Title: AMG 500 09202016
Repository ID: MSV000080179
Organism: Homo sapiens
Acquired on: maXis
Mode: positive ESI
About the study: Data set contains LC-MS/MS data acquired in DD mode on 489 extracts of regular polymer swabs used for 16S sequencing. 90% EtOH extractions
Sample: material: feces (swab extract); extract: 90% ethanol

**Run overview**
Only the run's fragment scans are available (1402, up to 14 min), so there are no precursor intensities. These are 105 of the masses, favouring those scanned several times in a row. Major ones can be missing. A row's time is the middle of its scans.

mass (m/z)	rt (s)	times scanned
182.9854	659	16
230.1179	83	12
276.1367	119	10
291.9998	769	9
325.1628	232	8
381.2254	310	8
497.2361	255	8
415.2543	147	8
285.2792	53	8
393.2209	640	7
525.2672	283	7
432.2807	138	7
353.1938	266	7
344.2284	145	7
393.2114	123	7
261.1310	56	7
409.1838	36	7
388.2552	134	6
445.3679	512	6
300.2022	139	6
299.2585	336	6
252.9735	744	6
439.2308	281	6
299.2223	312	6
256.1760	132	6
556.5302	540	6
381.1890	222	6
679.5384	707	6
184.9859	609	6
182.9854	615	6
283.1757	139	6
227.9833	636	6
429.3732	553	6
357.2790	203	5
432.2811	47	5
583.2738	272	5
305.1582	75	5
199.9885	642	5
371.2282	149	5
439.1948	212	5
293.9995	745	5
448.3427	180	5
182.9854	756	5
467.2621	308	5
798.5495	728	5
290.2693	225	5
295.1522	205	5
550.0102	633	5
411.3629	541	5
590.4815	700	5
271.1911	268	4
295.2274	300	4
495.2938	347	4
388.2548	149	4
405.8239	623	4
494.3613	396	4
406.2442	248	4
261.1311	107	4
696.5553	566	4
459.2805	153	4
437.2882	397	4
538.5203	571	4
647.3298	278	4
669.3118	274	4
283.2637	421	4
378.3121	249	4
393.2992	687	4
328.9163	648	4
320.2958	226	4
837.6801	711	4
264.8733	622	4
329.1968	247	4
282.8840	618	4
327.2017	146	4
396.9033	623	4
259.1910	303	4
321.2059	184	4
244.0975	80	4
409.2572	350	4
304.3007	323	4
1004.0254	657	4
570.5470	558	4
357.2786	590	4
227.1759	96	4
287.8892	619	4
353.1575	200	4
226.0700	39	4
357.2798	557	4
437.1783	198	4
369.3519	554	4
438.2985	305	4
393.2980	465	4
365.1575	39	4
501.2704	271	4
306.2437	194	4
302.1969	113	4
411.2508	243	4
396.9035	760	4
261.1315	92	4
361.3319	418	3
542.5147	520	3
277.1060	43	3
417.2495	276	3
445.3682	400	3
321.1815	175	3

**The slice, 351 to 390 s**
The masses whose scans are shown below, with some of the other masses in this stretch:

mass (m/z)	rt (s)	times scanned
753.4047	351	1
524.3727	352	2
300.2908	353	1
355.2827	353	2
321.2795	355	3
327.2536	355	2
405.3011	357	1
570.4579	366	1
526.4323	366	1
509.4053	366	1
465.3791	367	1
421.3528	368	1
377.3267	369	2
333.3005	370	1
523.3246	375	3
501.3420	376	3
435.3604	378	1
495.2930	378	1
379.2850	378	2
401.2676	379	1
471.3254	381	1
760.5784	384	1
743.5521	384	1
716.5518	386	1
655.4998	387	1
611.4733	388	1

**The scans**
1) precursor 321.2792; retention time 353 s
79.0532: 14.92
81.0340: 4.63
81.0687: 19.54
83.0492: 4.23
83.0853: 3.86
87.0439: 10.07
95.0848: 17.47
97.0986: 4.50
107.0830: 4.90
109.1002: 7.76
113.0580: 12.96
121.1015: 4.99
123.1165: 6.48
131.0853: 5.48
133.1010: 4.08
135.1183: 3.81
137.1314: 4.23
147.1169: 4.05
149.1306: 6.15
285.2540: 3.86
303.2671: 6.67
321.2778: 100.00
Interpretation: The ion is C21H37O2+. (p = 1.00).
Assigned peaks:
79.0532: C6H7+
81.0340: C5H5O+
83.0492: C5H7O+
83.0853: C6H11+
87.0439: C4H7O2+
95.0848: C7H11+
109.1002: C8H13+
121.1015: C9H13+
123.1165: C9H15+ (loss of C12H22O2)
131.0853: C10H11+
133.1010: C10H13+ (loss of C11H24O2)
147.1169: C11H15+ (loss of C10H22O2)
303.2671: C21H35O+ (loss of H2O)
321.2778: C21H37O2+ precursor

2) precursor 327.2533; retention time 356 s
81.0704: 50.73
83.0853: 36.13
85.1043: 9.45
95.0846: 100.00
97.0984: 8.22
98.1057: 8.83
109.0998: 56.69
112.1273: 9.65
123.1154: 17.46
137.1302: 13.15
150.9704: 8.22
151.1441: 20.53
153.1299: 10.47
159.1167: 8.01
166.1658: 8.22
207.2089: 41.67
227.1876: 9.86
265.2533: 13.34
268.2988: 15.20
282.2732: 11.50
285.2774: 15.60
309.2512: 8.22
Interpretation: The ion is C19H35O4+.

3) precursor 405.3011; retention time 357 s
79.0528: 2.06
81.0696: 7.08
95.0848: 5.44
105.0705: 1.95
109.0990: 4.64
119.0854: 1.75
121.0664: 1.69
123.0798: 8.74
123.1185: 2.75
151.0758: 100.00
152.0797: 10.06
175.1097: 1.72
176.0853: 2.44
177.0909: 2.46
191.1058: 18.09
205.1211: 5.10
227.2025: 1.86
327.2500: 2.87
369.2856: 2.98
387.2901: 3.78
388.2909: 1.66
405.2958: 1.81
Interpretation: [M+H]+ of C25H40O4; a weak lead is 11'-Carboxy-gamma-chromanol, Cc1c(O)cc2c(c1C)OC(C)(CCCC(C)CCCC(C)CCC(=O)O)CC2 or something close to it. (p = 0.68).
Assigned peaks:
81.0696: C6H9+
95.0848: C7H11+
123.0798: C8H11O+
151.0758: C9H11O2+
191.1058: C12H15O2+
405.2958: C25H41O4+ precursor

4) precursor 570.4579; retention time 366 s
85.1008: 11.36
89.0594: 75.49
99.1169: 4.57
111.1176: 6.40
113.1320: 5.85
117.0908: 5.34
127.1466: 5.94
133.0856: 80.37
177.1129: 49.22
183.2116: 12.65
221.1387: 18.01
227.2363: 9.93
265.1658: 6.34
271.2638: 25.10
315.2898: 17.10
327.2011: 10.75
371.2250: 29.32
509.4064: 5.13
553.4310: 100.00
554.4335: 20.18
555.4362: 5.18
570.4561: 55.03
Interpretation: Likely formula C29H60O9 ([M+NH4]+, ion C29H64NO9+). (p = 0.96). Class: Organooxygen compounds.
Ranked candidates for C29H60O9 [M+NH4]+:
CCCCCCCCCCCCCOCCOCCOCCOCCOCCOCCOCCOCCO (0.33)
CC(C)CCCCCCCCCCOCCOCCOCCOCCOCCOCCOCCOCCO (0.07)
something else (0.60)
Assigned peaks:
85.1008: C6H13+
89.0594: C4H9O2+
99.1169: C7H15+
111.1176: C8H15+
113.1320: C8H17+
117.0908: C6H13O2+
133.0856: C6H13O3+
177.1129: C8H17O4+
183.2116: C13H27+
221.1387: C10H21O5+
227.2363: C15H31O+
271.2638: C17H35O2+
327.2011: C14H31O8+
509.4064: C27H57O8+ (loss of C2H7NO)
553.4310: C29H61O9+ (loss of NH3)
570.4561: C29H64NO9+ precursor

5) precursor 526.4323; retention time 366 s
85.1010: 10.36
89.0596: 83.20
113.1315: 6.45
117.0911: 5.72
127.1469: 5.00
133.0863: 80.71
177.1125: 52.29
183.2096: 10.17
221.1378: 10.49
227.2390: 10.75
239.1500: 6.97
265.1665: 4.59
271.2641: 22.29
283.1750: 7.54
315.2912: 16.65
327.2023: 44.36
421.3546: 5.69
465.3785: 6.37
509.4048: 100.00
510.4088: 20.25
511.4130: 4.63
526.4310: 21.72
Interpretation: Likely formula C27H56O8 ([M+NH4]+, ion C27H60NO8+). (p = 0.91). Class: Organooxygen compounds.
Ranked candidates for C27H56O8 [M+NH4]+:
CCCCCCCCCCCCCOCCOCCOCCOCCOCCOCCOCCO (0.23)
CC(C)CCCCCCCCCCOCCOCCOCCOCCOCCOCCOCCO (0.16)
something else (0.61)
Assigned peaks:
85.1010: C6H13+
113.1315: C8H17+
117.0911: C6H13O2+
271.2641: C17H35O2+
283.1750: C12H27O7+
327.2023: C14H31O8+ (loss of C13H29N)
465.3785: C25H53O7+ (loss of C2H7NO)
509.4048: C27H57O8+ (loss of NH3)
526.4310: C27H60NO8+ precursor

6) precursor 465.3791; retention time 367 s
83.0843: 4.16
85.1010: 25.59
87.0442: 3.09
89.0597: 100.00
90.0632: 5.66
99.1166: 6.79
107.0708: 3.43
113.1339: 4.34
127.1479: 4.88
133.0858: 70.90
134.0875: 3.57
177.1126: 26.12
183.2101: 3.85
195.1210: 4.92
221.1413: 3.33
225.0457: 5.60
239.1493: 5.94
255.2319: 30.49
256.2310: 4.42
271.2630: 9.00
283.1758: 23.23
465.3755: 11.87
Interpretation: Likely formula C25H52O7 ([M+H]+, ion C25H53O7+). (p = 0.97). Class: Organooxygen compounds.
Assigned peaks:
85.1010: C6H13+
99.1166: C7H15+
127.1479: C9H19+
239.1493: C10H23O6+
255.2319: C16H31O2+
271.2630: C17H35O2+ (loss of C8H18O5)
283.1758: C12H27O7+ (loss of C13H26)
465.3755: C25H53O7+ precursor

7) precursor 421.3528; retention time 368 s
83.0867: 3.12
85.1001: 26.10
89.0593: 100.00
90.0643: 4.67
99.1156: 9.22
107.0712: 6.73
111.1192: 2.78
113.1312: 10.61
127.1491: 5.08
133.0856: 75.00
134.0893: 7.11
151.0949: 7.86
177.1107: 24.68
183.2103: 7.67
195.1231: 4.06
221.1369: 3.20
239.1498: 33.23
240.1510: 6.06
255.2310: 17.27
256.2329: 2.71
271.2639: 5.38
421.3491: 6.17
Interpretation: Likely formula C23H48O6 ([M+H]+, ion C23H49O6+). (p = 0.92). Class: Organooxygen compounds. A better scan would help confirm this.
Ranked candidates for C23H48O6 [M+H]+:
2-[2-[2-[2-(2-tridecoxyethoxy)ethoxy]ethoxy]ethoxy]ethanol, CCCCCCCCCCCCCOCCOCCOCCOCCOCCO (0.28)
something else (0.72)
Assigned peaks:
107.0712: C4H11O3+
127.1491: C9H19+
183.2103: C13H27+
195.1231: C8H19O5+
239.1498: C10H23O6+ (loss of C13H26)
271.2639: C17H35O2+ (loss of C6H14O4)
421.3491: C23H49O6+ precursor

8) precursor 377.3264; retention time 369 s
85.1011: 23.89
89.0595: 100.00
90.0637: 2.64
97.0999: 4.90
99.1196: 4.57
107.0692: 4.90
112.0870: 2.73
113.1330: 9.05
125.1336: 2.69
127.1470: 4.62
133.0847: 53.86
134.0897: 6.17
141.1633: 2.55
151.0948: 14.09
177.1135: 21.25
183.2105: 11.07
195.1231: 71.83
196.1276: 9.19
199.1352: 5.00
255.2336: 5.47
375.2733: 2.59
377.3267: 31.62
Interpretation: Likely formula C21H44O5 ([M+H]+, ion C21H45O5+). A better scan would help confirm this. (p = 0.76).
Ranked candidates for C21H44O5 [M+H]+:
2-[2-[2-(2-tridecoxyethoxy)ethoxy]ethoxy]ethanol, CCCCCCCCCCCCCOCCOCCOCCOCCO (0.27)
2-[2-[2-[2-(11-methyldodecoxy)ethoxy]ethoxy]ethoxy]ethanol, CC(C)CCCCCCCCCCOCCOCCOCCOCCO (0.07)
2-[2-[2-(2-tridecan-6-yloxyethoxy)ethoxy]ethoxy]ethanol, CCCCCCCC(CCCCC)OCCOCCOCCOCCO (0.06)
2-[2-[2-(2-tridecan-7-yloxyethoxy)ethoxy]ethoxy]ethanol, CCCCCCC(CCCCCC)OCCOCCOCCOCCO (0.06)
2-[2-[2-(2-tridecan-5-yloxyethoxy)ethoxy]ethoxy]ethanol, CCCCCCCCC(CCCC)OCCOCCOCCOCCO (0.05)
something else (0.49)
Assigned peaks:
85.1011: C6H13+
113.1330: C8H17+
183.2105: C13H27+ (loss of C8H18O5)
195.1231: C8H19O5+ (loss of C13H26)
377.3267: C21H45O5+ precursor

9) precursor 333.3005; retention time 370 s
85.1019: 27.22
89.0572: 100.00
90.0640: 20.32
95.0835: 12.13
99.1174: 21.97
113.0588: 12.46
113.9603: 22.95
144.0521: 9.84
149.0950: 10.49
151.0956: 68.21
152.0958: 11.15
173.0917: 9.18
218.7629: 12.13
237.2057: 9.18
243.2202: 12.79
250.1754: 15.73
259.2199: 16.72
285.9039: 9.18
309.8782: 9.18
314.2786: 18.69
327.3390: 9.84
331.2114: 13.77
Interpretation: Likely formula C19H40O4 ([M+H]+, ion C19H41O4+). Some main peaks are unassigned, so the spectrum may be mixed.

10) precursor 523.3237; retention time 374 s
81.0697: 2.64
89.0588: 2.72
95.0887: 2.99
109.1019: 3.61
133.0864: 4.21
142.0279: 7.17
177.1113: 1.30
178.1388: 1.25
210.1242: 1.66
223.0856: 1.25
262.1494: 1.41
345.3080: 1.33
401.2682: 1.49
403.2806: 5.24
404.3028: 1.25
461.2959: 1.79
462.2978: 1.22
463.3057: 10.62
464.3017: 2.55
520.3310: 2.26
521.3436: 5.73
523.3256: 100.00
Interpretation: Best ion formula, uncertain: C27H48NaO8+. A better scan would help confirm this. (p = 0.75).
Ranked candidates for C27H48O8 [M+Na]+:
2,3-diacetyloxypropyl 12-acetyloxyoctadecanoate, CCCCCCC(CCCCCCCCCCC(=O)OCC(COC(C)=O)OC(C)=O)OC(C)=O (0.28)
CCCCCCCC(CCCCCCCCCC(=O)OCC(COC(C)=O)OC(C)=O)OC(C)=O (0.03)
something else (0.69)
Assigned peaks:
81.0697: C6H9+
109.1019: C8H13+
210.1242: C12H18O3+•
401.2682: C25H37O4+
403.2806: C23H40NaO4+ (loss of C4H8O4)
463.3057: C27H43O6+
523.3256: C27H48NaO8+ precursor

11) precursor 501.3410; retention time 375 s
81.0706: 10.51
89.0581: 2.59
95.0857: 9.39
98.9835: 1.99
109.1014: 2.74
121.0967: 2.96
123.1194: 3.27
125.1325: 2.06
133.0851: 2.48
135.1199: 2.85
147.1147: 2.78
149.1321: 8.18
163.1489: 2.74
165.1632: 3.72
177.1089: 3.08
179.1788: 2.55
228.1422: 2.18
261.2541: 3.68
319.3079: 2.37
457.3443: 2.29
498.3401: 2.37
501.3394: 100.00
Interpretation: By mass alone: 165.1632 C12H21+, 149.1321 C11H17+, 125.1325 C9H17+, 121.0967 C4H13N2O2+, 109.1014 C8H13+, 95.0857 C7H11+. No formula scored well. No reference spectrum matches.

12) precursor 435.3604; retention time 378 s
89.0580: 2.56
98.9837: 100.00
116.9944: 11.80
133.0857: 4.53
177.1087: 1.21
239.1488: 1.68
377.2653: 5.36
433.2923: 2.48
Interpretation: Likely formula C24H51O4P ([M+H]+, ion C24H52O4P+). (p = 0.88).
Assigned peaks:
98.9837: H4O4P+

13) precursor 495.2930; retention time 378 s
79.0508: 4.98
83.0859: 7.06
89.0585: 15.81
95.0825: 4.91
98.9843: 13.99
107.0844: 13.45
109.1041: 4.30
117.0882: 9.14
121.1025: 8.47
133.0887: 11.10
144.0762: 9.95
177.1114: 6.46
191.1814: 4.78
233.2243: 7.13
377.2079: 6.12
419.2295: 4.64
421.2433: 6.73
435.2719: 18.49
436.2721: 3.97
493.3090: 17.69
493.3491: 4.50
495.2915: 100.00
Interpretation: Losses from the precursor: C2H4O2 to 435.2719. By mass alone: 144.0762 C5H10N3O2+, 83.0859 C6H11+. No formula scored well. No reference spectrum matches.

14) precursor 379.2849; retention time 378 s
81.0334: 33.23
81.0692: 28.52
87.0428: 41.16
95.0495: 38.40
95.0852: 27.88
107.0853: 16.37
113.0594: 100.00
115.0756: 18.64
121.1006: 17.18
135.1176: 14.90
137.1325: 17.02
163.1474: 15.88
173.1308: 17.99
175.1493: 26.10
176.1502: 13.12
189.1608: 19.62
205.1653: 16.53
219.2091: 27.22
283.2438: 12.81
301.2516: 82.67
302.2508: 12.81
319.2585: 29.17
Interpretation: Likely formula C23H38O4 ([M+H]+, ion C23H39O4+). (p = 0.83).
Ranked candidates for C23H38O4 [M+H]+:
Persenone A, CCCCCC=CCC=CCCCCCC=CC(=O)CC(O)COC(C)=O (0.51)
something else (0.49)
Assigned peaks:
81.0334: C5H5O+
81.0692: C6H9+
95.0495: C6H7O+
95.0852: C7H11+
107.0853: C8H11+
113.0594: C6H9O2+
115.0756: C6H11O2+
121.1006: C9H13+
135.1176: C10H15+
137.1325: C10H17+
163.1474: C12H19+
301.2516: C21H33O+ (loss of C2H6O3)

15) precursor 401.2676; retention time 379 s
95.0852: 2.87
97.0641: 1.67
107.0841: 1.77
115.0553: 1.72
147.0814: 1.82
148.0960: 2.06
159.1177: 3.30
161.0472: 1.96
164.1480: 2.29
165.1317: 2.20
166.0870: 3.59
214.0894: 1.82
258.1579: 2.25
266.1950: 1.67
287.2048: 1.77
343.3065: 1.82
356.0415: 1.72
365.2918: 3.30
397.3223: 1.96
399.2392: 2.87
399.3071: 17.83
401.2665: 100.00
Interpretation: Elutes with scan 14, and the two masses fit one molecule, C23H38O4, as [M+H]+ there and [M+Na]+ here. That would make the ion C23H38NaO4+.

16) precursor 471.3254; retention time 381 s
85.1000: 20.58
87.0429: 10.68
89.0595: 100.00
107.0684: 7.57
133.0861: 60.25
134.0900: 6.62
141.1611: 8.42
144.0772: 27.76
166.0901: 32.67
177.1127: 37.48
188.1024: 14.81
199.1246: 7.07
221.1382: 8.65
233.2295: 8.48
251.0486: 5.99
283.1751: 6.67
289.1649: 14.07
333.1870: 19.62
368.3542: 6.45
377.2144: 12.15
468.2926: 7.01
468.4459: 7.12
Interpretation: By mass alone: 133.0861 C6H13O3+, 89.0595 C4H9O2+. Often a marker: 133.0861 (polyethylene glycol unit), 89.0595 (polyethylene glycol unit); isomers are possible. No formula scored well. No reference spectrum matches.

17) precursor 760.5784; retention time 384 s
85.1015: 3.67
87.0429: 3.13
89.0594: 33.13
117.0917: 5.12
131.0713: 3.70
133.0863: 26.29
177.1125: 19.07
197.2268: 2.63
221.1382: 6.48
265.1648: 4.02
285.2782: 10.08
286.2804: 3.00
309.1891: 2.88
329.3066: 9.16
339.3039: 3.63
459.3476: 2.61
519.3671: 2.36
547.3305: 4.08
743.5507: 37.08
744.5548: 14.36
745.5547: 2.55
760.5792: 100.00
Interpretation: The ion is C38H82NO13+. (p = 0.96). Class: Organooxygen compounds.
Assigned peaks:
85.1015: C6H13+
89.0594: C4H9O2+
117.0917: C6H13O2+
133.0863: C6H13O3+
177.1125: C8H17O4+
197.2268: C14H29+
221.1382: C10H21O5+
265.1648: C12H25O6+
285.2782: C18H37O2+
329.3066: C23H39N+•
339.3039: C25H39+
547.3305: C24H51O13+
743.5507: C38H79O13+ (loss of NH3)
760.5792: C38H82NO13+ precursor

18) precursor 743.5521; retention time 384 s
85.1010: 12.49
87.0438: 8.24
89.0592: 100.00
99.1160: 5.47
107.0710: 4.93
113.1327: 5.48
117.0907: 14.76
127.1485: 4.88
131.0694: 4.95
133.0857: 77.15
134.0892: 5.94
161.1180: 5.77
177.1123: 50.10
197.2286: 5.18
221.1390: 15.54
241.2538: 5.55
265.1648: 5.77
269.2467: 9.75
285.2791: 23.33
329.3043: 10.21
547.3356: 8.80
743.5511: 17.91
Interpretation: [M+H]+ of C38H78O13; a weak lead is CCCCCCCCCCCCCCOCCOCCOCCOCCOCCOCCOCCOCCOCCOCCOCCOCCO or something close to it. (p = 0.51).
Ranked candidates for C38H78O13 [M+H]+:
CCCCCCCCCCCCCCOCCOCCOCCOCCOCCOCCOCCOCCOCCOCCOCCOCCO (0.38)
something else (0.62)
Assigned peaks:
85.1010: C6H13+
87.0438: C4H7O2+
89.0592: C4H9O2+
99.1160: C7H15+
107.0710: C4H11O3+
113.1327: C8H17+
117.0907: C6H13O2+
127.1485: C9H19+
131.0694: C6H11O3+
133.0857: C6H13O3+
161.1180: C8H17O3+
177.1123: C8H17O4+
221.1390: C10H21O5+
265.1648: C12H25O6+
269.2467: C17H33O2+
285.2791: C18H37O2+
329.3043: C20H41O3+
743.5511: C38H79O13+ precursor

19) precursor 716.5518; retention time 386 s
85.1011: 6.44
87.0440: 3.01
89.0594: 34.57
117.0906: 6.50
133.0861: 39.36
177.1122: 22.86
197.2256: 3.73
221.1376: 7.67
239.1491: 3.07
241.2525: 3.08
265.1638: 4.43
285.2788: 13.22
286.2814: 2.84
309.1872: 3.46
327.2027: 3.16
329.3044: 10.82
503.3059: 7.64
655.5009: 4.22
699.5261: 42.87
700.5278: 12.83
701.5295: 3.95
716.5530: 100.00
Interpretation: [M+NH4]+ of C36H74O12; a weak lead is CCCCCCCCCCCCCCOCCOCCOCCOCCOCCOCCOCCOCCOCCOCCOCCO or something close to it. (p = 0.51). Class: Organooxygen compounds.
Ranked candidates for C36H74O12 [M+NH4]+:
CCCCCCCCCCCCCCOCCOCCOCCOCCOCCOCCOCCOCCOCCOCCOCCO (0.39)
something else (0.61)
Assigned peaks:
85.1011: C6H13+
87.0440: C4H7O2+
89.0594: C4H9O2+
117.0906: C6H13O2+
133.0861: C6H13O3+
177.1122: C8H17O4+
197.2256: C14H29+
221.1376: C10H21O5+
239.1491: C10H23O6+
241.2525: C16H33O+
265.1638: C12H25O6+
285.2788: C18H37O2+
329.3044: C20H41O3+
503.3059: C22H47O12+
655.5009: C34H71O11+ (loss of C2H7NO)
699.5261: C36H75O12+ (loss of NH3)
716.5530: C36H78NO12+ precursor

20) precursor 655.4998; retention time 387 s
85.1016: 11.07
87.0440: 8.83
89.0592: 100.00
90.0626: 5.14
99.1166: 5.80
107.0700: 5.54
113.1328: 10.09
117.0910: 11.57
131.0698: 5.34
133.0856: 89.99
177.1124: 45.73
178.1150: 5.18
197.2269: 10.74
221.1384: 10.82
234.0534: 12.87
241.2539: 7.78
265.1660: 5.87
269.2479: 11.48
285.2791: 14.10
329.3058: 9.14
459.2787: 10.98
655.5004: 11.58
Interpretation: Likely formula C34H70O11 ([M+H]+, ion C34H71O11+). (p = 0.95). Class: Organooxygen compounds.
Ranked candidates for C34H70O11 [M+H]+:
CCCCCCCCCCCCCCOCCOCCOCCOCCOCCOCCOCCOCCOCCOCCO (0.47)
something else (0.53)
Assigned peaks:
85.1016: C6H13+
87.0440: C4H7O2+
89.0592: C4H9O2+
99.1166: C7H15+
107.0700: C4H11O3+
113.1328: C8H17+
117.0910: C6H13O2+
131.0698: C6H11O3+
133.0856: C6H13O3+
177.1124: C8H17O4+
197.2269: C14H29+
221.1384: C10H21O5+
269.2479: C17H33O2+
285.2791: C18H37O2+
329.3058: C20H41O3+
459.2787: C20H43O11+ (loss of C14H28)
655.5004: C34H71O11+ precursor

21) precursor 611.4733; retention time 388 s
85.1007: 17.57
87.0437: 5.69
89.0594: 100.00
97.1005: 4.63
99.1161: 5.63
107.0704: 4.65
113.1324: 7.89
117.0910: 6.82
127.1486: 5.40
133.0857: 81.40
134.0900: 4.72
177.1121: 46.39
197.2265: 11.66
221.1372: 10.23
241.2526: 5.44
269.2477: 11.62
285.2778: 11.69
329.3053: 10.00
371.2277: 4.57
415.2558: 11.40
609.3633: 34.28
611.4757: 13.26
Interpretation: [M+H]+ of C32H66O10; a weak lead is CCCCCCCCCCCCCCOCCOCCOCCOCCOCCOCCOCCOCCOCCO or something close to it. (p = 0.51).
Ranked candidates for C32H66O10 [M+H]+:
CCCCCCCCCCCCCCOCCOCCOCCOCCOCCOCCOCCOCCOCCO (0.40)
something else (0.60)
Assigned peaks:
85.1007: C6H13+
87.0437: C4H7O2+
89.0594: C4H9O2+
97.1005: C7H13+
99.1161: C7H15+
107.0704: C4H11O3+
113.1324: C8H17+
117.0910: C6H13O2+
127.1486: C9H19+
133.0857: C6H13O3+
177.1121: C8H17O4+
197.2265: C14H29+
241.2526: C16H33O+
269.2477: C17H33O2+
285.2778: C18H37O2+
329.3053: C20H41O3+
371.2277: C16H35O9+
611.4757: C32H67O10+ precursor

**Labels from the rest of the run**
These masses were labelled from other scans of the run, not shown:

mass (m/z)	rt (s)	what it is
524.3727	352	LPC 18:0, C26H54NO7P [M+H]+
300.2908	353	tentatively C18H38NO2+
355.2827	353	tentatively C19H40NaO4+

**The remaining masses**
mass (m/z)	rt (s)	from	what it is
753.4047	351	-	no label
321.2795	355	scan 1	C21H37O2+
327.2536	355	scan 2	probably C19H35O4+
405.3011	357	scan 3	tentatively 11'-Carboxy-gamma-chromanol or an isomer, C25H40O4 [M+H]+
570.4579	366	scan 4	probably C29H60O9 [M+NH4]+
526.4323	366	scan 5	probably C27H56O8 [M+NH4]+
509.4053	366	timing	probably [M+H]+ of the molecule that gives 526.4323 (C27H56O8)
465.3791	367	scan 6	probably C25H52O7 [M+H]+, in a PEG-type series, so probably a contaminant
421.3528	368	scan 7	probably C23H48O6 [M+H]+, in a PEG-type series, so probably a contaminant
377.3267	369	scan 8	probably C21H44O5 [M+H]+, in a PEG-type series, so probably a contaminant
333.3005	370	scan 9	probably C19H40O4 [M+H]+ (the spectrum may be mixed), in a PEG-type series, so probably a contaminant
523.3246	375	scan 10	tentatively C27H48NaO8+
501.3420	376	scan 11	no label
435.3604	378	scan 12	probably C24H51O4P [M+H]+
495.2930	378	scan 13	no label
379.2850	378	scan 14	probably C23H38O4 [M+H]+
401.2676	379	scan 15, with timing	probably [M+Na]+ of the molecule that gives 379.2850 (C23H38O4)
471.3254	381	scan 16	no label
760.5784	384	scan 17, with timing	probably [M+NH4]+ of the molecule that gives 743.5521 (C38H78O13), usually a lab contaminant
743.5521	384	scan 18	tentatively CCCCCCCCCCCCCCOCCOCCOCCOCCOCCOCCOCCOCCOCCOCCOCCOCCO or an isomer, C38H78O13 [M+H]+, usually a lab contaminant
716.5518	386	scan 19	tentatively CCCCCCCCCCCCCCOCCOCCOCCOCCOCCOCCOCCOCCOCCOCCOCCO or an isomer, C36H74O12 [M+NH4]+, usually a lab contaminant
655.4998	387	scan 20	probably C34H70O11 [M+H]+
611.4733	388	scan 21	tentatively CCCCCCCCCCCCCCOCCOCCOCCOCCOCCOCCOCCOCCOCCO or an isomer, C32H66O10 [M+H]+, usually a lab contaminant

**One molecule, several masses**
- At 366 s, 2 masses probably come from one molecule, C27H56O8: 526.4323 [M+NH4]+ and 509.4053 [M+H]+.
- At 378 s, 2 masses probably come from one molecule, C23H38O4: 379.2850 [M+H]+ and 401.2676 [M+Na]+.
- At 384 s, 2 masses probably come from one molecule, tentatively CCCCCCCCCCCCCCOCCOCCOCCOCCOCCOCCOCCOCCOCCOCCOCCOCCO or an isomer (C38H78O13), usually a lab contaminant: 743.5521 [M+H]+ and 760.5784 [M+NH4]+.